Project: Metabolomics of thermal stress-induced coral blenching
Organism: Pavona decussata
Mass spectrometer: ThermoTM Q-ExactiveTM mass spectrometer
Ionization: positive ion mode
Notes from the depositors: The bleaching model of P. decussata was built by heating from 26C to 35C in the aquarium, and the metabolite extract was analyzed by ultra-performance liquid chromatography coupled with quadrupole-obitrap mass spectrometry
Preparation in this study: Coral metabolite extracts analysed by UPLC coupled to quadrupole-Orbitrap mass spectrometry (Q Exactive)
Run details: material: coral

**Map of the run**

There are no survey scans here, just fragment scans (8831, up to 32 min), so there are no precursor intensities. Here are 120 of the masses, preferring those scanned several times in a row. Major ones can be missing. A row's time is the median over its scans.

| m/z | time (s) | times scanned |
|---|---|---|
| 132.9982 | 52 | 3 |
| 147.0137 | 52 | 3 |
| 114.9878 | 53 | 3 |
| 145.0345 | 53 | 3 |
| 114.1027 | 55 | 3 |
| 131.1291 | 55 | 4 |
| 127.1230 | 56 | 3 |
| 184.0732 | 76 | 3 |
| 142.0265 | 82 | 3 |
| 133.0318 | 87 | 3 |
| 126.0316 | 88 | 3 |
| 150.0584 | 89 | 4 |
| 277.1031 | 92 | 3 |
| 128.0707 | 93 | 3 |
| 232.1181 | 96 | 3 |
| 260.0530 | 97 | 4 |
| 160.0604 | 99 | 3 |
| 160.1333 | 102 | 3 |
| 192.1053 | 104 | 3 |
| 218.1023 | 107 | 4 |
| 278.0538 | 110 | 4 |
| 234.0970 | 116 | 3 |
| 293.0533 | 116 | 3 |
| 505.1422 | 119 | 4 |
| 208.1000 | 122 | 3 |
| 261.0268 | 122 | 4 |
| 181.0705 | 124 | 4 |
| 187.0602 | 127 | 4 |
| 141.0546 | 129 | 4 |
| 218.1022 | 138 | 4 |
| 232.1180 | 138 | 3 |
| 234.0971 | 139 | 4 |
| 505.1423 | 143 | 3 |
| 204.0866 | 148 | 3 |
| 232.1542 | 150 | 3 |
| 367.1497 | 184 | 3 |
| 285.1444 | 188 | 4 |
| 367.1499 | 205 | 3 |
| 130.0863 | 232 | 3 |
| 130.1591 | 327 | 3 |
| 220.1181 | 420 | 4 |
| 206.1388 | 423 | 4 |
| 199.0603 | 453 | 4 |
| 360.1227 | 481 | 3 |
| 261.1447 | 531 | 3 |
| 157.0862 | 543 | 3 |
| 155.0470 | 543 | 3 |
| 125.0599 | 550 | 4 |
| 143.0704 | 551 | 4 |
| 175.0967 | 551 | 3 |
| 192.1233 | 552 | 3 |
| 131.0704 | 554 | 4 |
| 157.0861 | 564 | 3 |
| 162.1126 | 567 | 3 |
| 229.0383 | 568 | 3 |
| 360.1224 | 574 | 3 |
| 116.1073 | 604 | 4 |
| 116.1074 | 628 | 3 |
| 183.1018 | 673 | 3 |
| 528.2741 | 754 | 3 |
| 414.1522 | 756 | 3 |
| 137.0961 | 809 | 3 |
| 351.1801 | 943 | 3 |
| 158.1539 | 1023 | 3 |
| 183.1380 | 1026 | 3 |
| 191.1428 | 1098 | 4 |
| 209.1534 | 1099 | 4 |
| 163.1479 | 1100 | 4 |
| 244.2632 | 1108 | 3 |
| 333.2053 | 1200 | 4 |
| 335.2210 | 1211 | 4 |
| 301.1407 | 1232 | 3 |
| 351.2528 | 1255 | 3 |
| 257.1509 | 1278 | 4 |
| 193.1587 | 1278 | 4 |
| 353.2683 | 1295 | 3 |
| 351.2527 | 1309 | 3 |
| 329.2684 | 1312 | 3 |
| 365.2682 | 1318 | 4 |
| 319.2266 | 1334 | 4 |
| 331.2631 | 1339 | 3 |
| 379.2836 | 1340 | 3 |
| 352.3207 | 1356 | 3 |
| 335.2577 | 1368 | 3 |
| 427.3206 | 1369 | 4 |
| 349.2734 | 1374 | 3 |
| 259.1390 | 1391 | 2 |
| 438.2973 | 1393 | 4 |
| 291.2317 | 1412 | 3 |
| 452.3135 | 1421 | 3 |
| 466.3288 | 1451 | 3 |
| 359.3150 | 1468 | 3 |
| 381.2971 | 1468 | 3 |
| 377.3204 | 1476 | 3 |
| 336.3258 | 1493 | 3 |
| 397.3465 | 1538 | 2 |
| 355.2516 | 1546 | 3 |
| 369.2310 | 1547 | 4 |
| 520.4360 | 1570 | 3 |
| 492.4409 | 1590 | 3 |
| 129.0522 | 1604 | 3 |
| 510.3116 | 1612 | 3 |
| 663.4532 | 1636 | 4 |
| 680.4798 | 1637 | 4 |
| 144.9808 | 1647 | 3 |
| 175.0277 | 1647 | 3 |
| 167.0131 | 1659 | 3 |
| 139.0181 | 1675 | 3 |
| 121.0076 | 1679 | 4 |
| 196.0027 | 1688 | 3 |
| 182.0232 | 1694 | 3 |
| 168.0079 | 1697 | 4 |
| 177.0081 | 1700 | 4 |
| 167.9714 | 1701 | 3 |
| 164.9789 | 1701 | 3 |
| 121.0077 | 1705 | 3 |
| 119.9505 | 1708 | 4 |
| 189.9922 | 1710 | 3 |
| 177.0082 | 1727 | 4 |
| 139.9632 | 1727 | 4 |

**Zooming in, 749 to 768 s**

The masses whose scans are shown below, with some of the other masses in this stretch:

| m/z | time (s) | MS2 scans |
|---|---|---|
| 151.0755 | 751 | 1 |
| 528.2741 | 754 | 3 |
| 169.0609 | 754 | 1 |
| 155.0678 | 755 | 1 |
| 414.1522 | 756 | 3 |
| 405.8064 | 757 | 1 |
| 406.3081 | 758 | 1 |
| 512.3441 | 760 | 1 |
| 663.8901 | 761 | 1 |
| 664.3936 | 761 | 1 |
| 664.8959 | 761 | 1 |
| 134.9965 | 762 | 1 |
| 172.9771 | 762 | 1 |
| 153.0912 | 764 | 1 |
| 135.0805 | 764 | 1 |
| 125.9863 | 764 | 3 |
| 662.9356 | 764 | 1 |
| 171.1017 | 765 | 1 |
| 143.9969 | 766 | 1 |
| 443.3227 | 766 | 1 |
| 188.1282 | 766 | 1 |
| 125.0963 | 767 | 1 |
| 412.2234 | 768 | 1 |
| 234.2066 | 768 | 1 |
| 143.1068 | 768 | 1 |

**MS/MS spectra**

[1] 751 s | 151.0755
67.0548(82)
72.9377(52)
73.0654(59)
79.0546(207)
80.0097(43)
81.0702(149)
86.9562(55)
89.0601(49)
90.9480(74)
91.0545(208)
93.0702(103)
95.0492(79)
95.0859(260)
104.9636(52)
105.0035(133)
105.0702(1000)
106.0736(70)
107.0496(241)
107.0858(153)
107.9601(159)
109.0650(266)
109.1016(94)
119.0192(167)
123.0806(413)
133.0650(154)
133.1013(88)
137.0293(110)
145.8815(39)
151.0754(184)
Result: Ion formula C9H11O2+; adduct and structure open.
Peaks:
  67.0548 = C5H7+ (loss of C4H4O2)
  79.0546 = C6H7+ (loss of C3H4O2)
  81.0702 = C6H9+ (loss of C3H2O2)
  91.0545 = C7H7+ (loss of C2H4O2)
  93.0702 = C7H9+ (loss of C2H2O2)
  95.0492 = C6H7O+ (loss of C3H4O)
  95.0859 = C7H11+ (loss of C2O2)
  105.0702 = C8H9+ (loss of CH2O2)
  107.0496 = C7H7O+ (loss of C2H4O)
  107.0858 = C8H11+ (loss of CO2)
  109.0650 = C7H9O+ (loss of C2H2O)
  123.0806 = C8H11O+ (loss of CO)
  133.0650 = C9H9O+ (loss of H2O)
  151.0754 = precursor

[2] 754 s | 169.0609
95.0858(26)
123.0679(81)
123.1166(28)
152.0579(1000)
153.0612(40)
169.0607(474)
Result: Likely formula C7H8N2O3 ([M+H]+, ion C7H9N2O3+).
Peaks:
  152.0579 = C7H8N2O2+•
  169.0607 = precursor
Possible structures for C7H8N2O3 [M+H]+ (probability):
  2-methoxy-5-nitroaniline, COc1ccc([N+](=O)[O-])cc1N: 35%
  2-Methoxy-4-nitroaniline, COc1cc([N+](=O)[O-])ccc1N: 27%
  not listed: 38%

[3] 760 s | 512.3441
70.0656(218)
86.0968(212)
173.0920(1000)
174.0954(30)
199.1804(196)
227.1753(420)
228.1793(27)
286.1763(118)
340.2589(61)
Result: Likely formula C25H45N5O6 ([M+H]+, ion C25H46N5O6+). Class: Polypeptides.
Peaks:
  70.0656 = C4H8N+
  86.0968 = C5H12N+
  173.0920 = C7H13N2O3+
  199.1804 = C11H23N2O+
  227.1753 = C12H23N2O2+
  286.1763 = C13H24N3O4+
  340.2589 = C18H34N3O3+

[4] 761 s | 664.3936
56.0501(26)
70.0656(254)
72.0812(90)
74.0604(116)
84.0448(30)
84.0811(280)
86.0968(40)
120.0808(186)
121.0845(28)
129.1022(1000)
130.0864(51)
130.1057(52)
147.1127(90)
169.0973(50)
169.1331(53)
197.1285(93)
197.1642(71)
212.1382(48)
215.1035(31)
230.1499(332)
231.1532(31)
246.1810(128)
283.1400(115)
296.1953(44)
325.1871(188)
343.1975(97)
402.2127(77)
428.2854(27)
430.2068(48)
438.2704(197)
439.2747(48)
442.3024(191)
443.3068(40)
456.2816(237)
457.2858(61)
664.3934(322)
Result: Small ions: 169.0973 C8H13N2O2+, 147.1127 C6H15N2O2+, 130.0864 C6H12NO2+, 129.1022 C6H13N2O+, 120.0808 C8H10N+, 84.0811 C5H10N+, 74.0604 C3H8NO+, 72.0812 C4H10N+, 70.0656 C4H8N+.

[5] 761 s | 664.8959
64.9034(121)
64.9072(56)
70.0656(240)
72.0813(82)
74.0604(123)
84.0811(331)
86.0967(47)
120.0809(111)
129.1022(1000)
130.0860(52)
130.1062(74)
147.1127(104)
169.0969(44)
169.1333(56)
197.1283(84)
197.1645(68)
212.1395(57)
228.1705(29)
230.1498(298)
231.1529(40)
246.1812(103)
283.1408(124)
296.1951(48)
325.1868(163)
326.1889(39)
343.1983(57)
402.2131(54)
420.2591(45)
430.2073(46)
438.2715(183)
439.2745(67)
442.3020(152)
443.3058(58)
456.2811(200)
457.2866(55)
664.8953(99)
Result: Small ions: 147.1127 C6H15N2O2+, 129.1022 C6H13N2O+, 120.0809 C8H10N+, 84.0811 C5H10N+, 74.0604 C3H8NO+, 72.0813 C4H10N+, 70.0656 C4H8N+.

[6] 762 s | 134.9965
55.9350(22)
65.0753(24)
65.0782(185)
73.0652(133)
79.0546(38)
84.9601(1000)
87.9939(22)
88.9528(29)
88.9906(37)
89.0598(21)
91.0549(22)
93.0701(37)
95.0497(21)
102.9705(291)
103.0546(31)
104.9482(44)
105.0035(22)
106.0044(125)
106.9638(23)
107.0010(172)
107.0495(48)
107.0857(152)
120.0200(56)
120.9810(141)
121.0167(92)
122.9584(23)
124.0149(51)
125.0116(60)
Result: Reads as metal adduct ion.

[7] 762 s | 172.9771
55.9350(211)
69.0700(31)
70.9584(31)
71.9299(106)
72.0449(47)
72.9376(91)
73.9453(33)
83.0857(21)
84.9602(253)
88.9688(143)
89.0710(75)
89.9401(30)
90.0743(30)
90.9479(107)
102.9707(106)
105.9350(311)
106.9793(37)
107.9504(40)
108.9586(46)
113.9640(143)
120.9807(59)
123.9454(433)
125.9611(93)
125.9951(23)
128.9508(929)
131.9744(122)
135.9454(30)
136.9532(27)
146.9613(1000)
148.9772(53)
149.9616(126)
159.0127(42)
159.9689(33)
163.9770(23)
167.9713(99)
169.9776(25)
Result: Reads as inorganic or metal-containing ion.

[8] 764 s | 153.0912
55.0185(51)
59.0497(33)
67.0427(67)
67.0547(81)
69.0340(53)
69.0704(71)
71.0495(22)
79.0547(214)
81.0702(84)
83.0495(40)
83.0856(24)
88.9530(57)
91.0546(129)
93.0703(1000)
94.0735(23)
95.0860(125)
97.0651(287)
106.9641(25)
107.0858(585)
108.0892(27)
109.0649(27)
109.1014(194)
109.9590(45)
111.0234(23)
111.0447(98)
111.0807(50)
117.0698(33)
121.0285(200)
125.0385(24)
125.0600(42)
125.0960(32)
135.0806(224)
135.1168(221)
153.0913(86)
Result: Likely formula C9H12O2 ([M+H]+, ion C9H13O2+).
Peaks:
  55.0185 = C3H3O+ (loss of C6H10O)
  67.0547 = C5H7+ (loss of C4H6O2)
  69.0340 = C4H5O+ (loss of C5H8O)
  69.0704 = C5H9+ (loss of C4H4O2)
  79.0547 = C6H7+ (loss of C3H6O2)
  81.0702 = C6H9+ (loss of C3H4O2)
  83.0495 = C5H7O+ (loss of C4H6O)
  91.0546 = C7H7+ (loss of C2H6O2)
  93.0703 = C7H9+ (loss of C2H4O2)
  95.0860 = C7H11+ (loss of C2H2O2)
  97.0651 = C6H9O+ (loss of C3H4O)
  107.0858 = C8H11+ (loss of CH2O2)
  109.1014 = C8H13+ (loss of CO2)
  111.0447 = C6H7O2+ (loss of C3H6)
  111.0807 = C7H11O+ (loss of C2H2O)
  125.0600 = C7H9O2+ (loss of C2H4)
  135.0806 = C9H11O+ (loss of H2O)
  153.0913 = precursor
Possible structures for C9H12O2 [M+H]+ (probability):
  2-Propenyl 2,4-hexadienoate, C=CCOC(=O)C=CC=CC: 7%
  [(2Z,4Z)-hepta-2,4,6-trienyl] acetate, C=CC=CC=CCOC(C)=O: 4%
  not listed: 89%

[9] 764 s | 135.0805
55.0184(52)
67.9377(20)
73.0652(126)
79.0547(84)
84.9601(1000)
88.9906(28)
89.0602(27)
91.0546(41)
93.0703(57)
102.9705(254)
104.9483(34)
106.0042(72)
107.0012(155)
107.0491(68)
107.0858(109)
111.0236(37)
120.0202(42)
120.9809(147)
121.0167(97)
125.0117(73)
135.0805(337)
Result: Best ion formula, uncertain: C9H11O+. Some main peaks are unassigned, so the spectrum may be mixed.

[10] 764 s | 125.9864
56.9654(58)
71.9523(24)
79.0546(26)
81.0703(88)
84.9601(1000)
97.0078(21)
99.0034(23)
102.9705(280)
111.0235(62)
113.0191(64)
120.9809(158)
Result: Probably not a sample metabolite as such: calcium adduct ion, CaC3H4NO2+.

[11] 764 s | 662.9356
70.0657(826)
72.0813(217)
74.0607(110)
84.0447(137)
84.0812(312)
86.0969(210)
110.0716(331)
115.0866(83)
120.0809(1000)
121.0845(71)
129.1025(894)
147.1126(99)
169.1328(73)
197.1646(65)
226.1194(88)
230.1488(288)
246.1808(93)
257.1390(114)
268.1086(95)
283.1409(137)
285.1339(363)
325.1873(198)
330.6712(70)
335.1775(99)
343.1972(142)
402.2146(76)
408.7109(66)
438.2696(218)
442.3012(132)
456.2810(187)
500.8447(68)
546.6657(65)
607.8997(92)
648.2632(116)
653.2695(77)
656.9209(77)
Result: Small ions: 147.1126 C6H15N2O2+, 129.1025 C6H13N2O+, 120.0809 C8H10N+, 115.0866 C5H11N2O+, 110.0716 C5H8N3+, 86.0969 C5H12N+, 84.0812 C5H10N+, 84.0447 C4H6NO+, 74.0607 C3H8NO+, 72.0813 C4H10N+, 70.0657 C4H8N+.

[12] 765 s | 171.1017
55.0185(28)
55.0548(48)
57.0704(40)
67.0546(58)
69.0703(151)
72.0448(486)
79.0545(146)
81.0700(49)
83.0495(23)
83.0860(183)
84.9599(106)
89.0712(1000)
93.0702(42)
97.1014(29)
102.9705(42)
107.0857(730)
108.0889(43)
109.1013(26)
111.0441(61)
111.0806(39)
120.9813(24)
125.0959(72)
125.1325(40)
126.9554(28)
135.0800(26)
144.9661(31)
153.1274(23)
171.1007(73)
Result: Ion formula C9H15O3+; adduct and structure open.

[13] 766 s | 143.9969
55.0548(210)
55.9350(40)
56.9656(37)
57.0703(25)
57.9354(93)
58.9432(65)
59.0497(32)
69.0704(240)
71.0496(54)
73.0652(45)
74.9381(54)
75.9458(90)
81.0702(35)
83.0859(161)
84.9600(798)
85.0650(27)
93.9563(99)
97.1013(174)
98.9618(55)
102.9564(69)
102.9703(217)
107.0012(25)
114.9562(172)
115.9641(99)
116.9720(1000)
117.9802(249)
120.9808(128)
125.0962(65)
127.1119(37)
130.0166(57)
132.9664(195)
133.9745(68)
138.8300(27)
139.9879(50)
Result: Reads as inorganic or metal-containing ion.

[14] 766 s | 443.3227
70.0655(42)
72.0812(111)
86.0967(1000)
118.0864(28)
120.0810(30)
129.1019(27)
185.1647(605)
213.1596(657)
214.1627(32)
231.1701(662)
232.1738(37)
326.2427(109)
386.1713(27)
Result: Likely formula C22H42N4O5 ([M+H]+, ion C22H43N4O5+).
Peaks:
  70.0655 = C4H8N+
  72.0812 = C4H10N+
  86.0967 = C5H12N+
  185.1647 = C10H21N2O+
  213.1596 = C11H21N2O2+
  231.1701 = C11H23N2O3+
Possible structures for C22H42N4O5 [M+H]+ (probability):
  CC(C)CC(NC(=O)C(NC(=O)C(CC(C)C)NC(=O)C(N)C(C)C)C(C)C)C(=O)O: 11%
  not listed: 89%

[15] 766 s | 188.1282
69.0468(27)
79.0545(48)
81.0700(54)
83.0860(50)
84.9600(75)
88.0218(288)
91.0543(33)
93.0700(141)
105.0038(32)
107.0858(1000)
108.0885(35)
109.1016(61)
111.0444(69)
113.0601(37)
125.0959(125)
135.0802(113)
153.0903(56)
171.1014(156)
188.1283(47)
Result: Likely formula C9H14O3 ([M+NH4]+, ion C9H18NO3+).
Peaks:
  79.0545 = C6H7+
  81.0700 = C6H9+
  83.0860 = C6H11+
  93.0700 = C7H9+
  107.0858 = C8H11+
  109.1016 = C8H13+ (loss of CH5NO3)
  111.0444 = C6H7O2+
  125.0959 = C8H13O+ (loss of CH5NO2)
  135.0802 = C9H11O+ (loss of 2 H2O + NH3)
  153.0903 = C9H13O2+ (loss of H2O + NH3)
  171.1014 = C9H15O3+ (loss of NH3)
  188.1283 = precursor

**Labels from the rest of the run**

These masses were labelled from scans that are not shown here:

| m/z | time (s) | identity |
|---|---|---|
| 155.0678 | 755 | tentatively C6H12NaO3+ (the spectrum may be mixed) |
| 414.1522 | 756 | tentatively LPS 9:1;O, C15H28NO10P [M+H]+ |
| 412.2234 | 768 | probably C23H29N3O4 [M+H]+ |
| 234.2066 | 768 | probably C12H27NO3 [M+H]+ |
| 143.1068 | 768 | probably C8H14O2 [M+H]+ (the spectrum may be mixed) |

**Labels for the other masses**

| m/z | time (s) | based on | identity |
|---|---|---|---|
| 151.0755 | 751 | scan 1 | C9H11O2+ |
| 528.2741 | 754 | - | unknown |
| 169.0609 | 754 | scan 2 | probably C7H8N2O3 [M+H]+ |
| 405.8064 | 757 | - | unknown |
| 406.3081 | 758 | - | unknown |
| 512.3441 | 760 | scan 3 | probably C25H45N5O6 [M+H]+ |
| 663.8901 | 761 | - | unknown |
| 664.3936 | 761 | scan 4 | unknown |
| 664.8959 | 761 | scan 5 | unknown |
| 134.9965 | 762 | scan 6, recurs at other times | probably a metal adduct ion (perhaps background, or a peak's tail) |
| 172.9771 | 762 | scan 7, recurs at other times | probably an inorganic or metal-containing ion (perhaps background, or a peak's tail) |
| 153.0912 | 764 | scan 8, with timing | probably [M+H-H2O]+ of the molecule that gives 188.1282 (C9H14O3) |
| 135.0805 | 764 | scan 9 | tentatively C9H11O+ (the spectrum may be mixed) |
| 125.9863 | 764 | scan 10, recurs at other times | probably a calcium adduct ion (perhaps background, or a peak's tail) |
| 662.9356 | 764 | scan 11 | unknown |
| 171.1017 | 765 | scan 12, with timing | probably [M+H]+ of the molecule that gives 188.1282 (C9H14O3) |
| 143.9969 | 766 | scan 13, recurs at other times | probably an inorganic or metal-containing ion (perhaps background, or a peak's tail) |
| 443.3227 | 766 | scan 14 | probably C22H42N4O5 [M+H]+ |
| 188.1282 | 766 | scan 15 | probably C9H14O3 [M+NH4]+ |
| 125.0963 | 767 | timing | probably [M+H-H2O]+ of the molecule that gives 143.1068 (C8H14O2) |

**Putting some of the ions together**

- At 766 s, 3 masses probably come from one molecule, C9H14O3: 188.1282 [M+NH4]+, 171.1017 [M+H]+ and 153.0912 [M+H-H2O]+.
- At 768 s, 2 masses probably come from one molecule, C8H14O2: 143.1068 [M+H]+ and 125.0963 [M+H-H2O]+.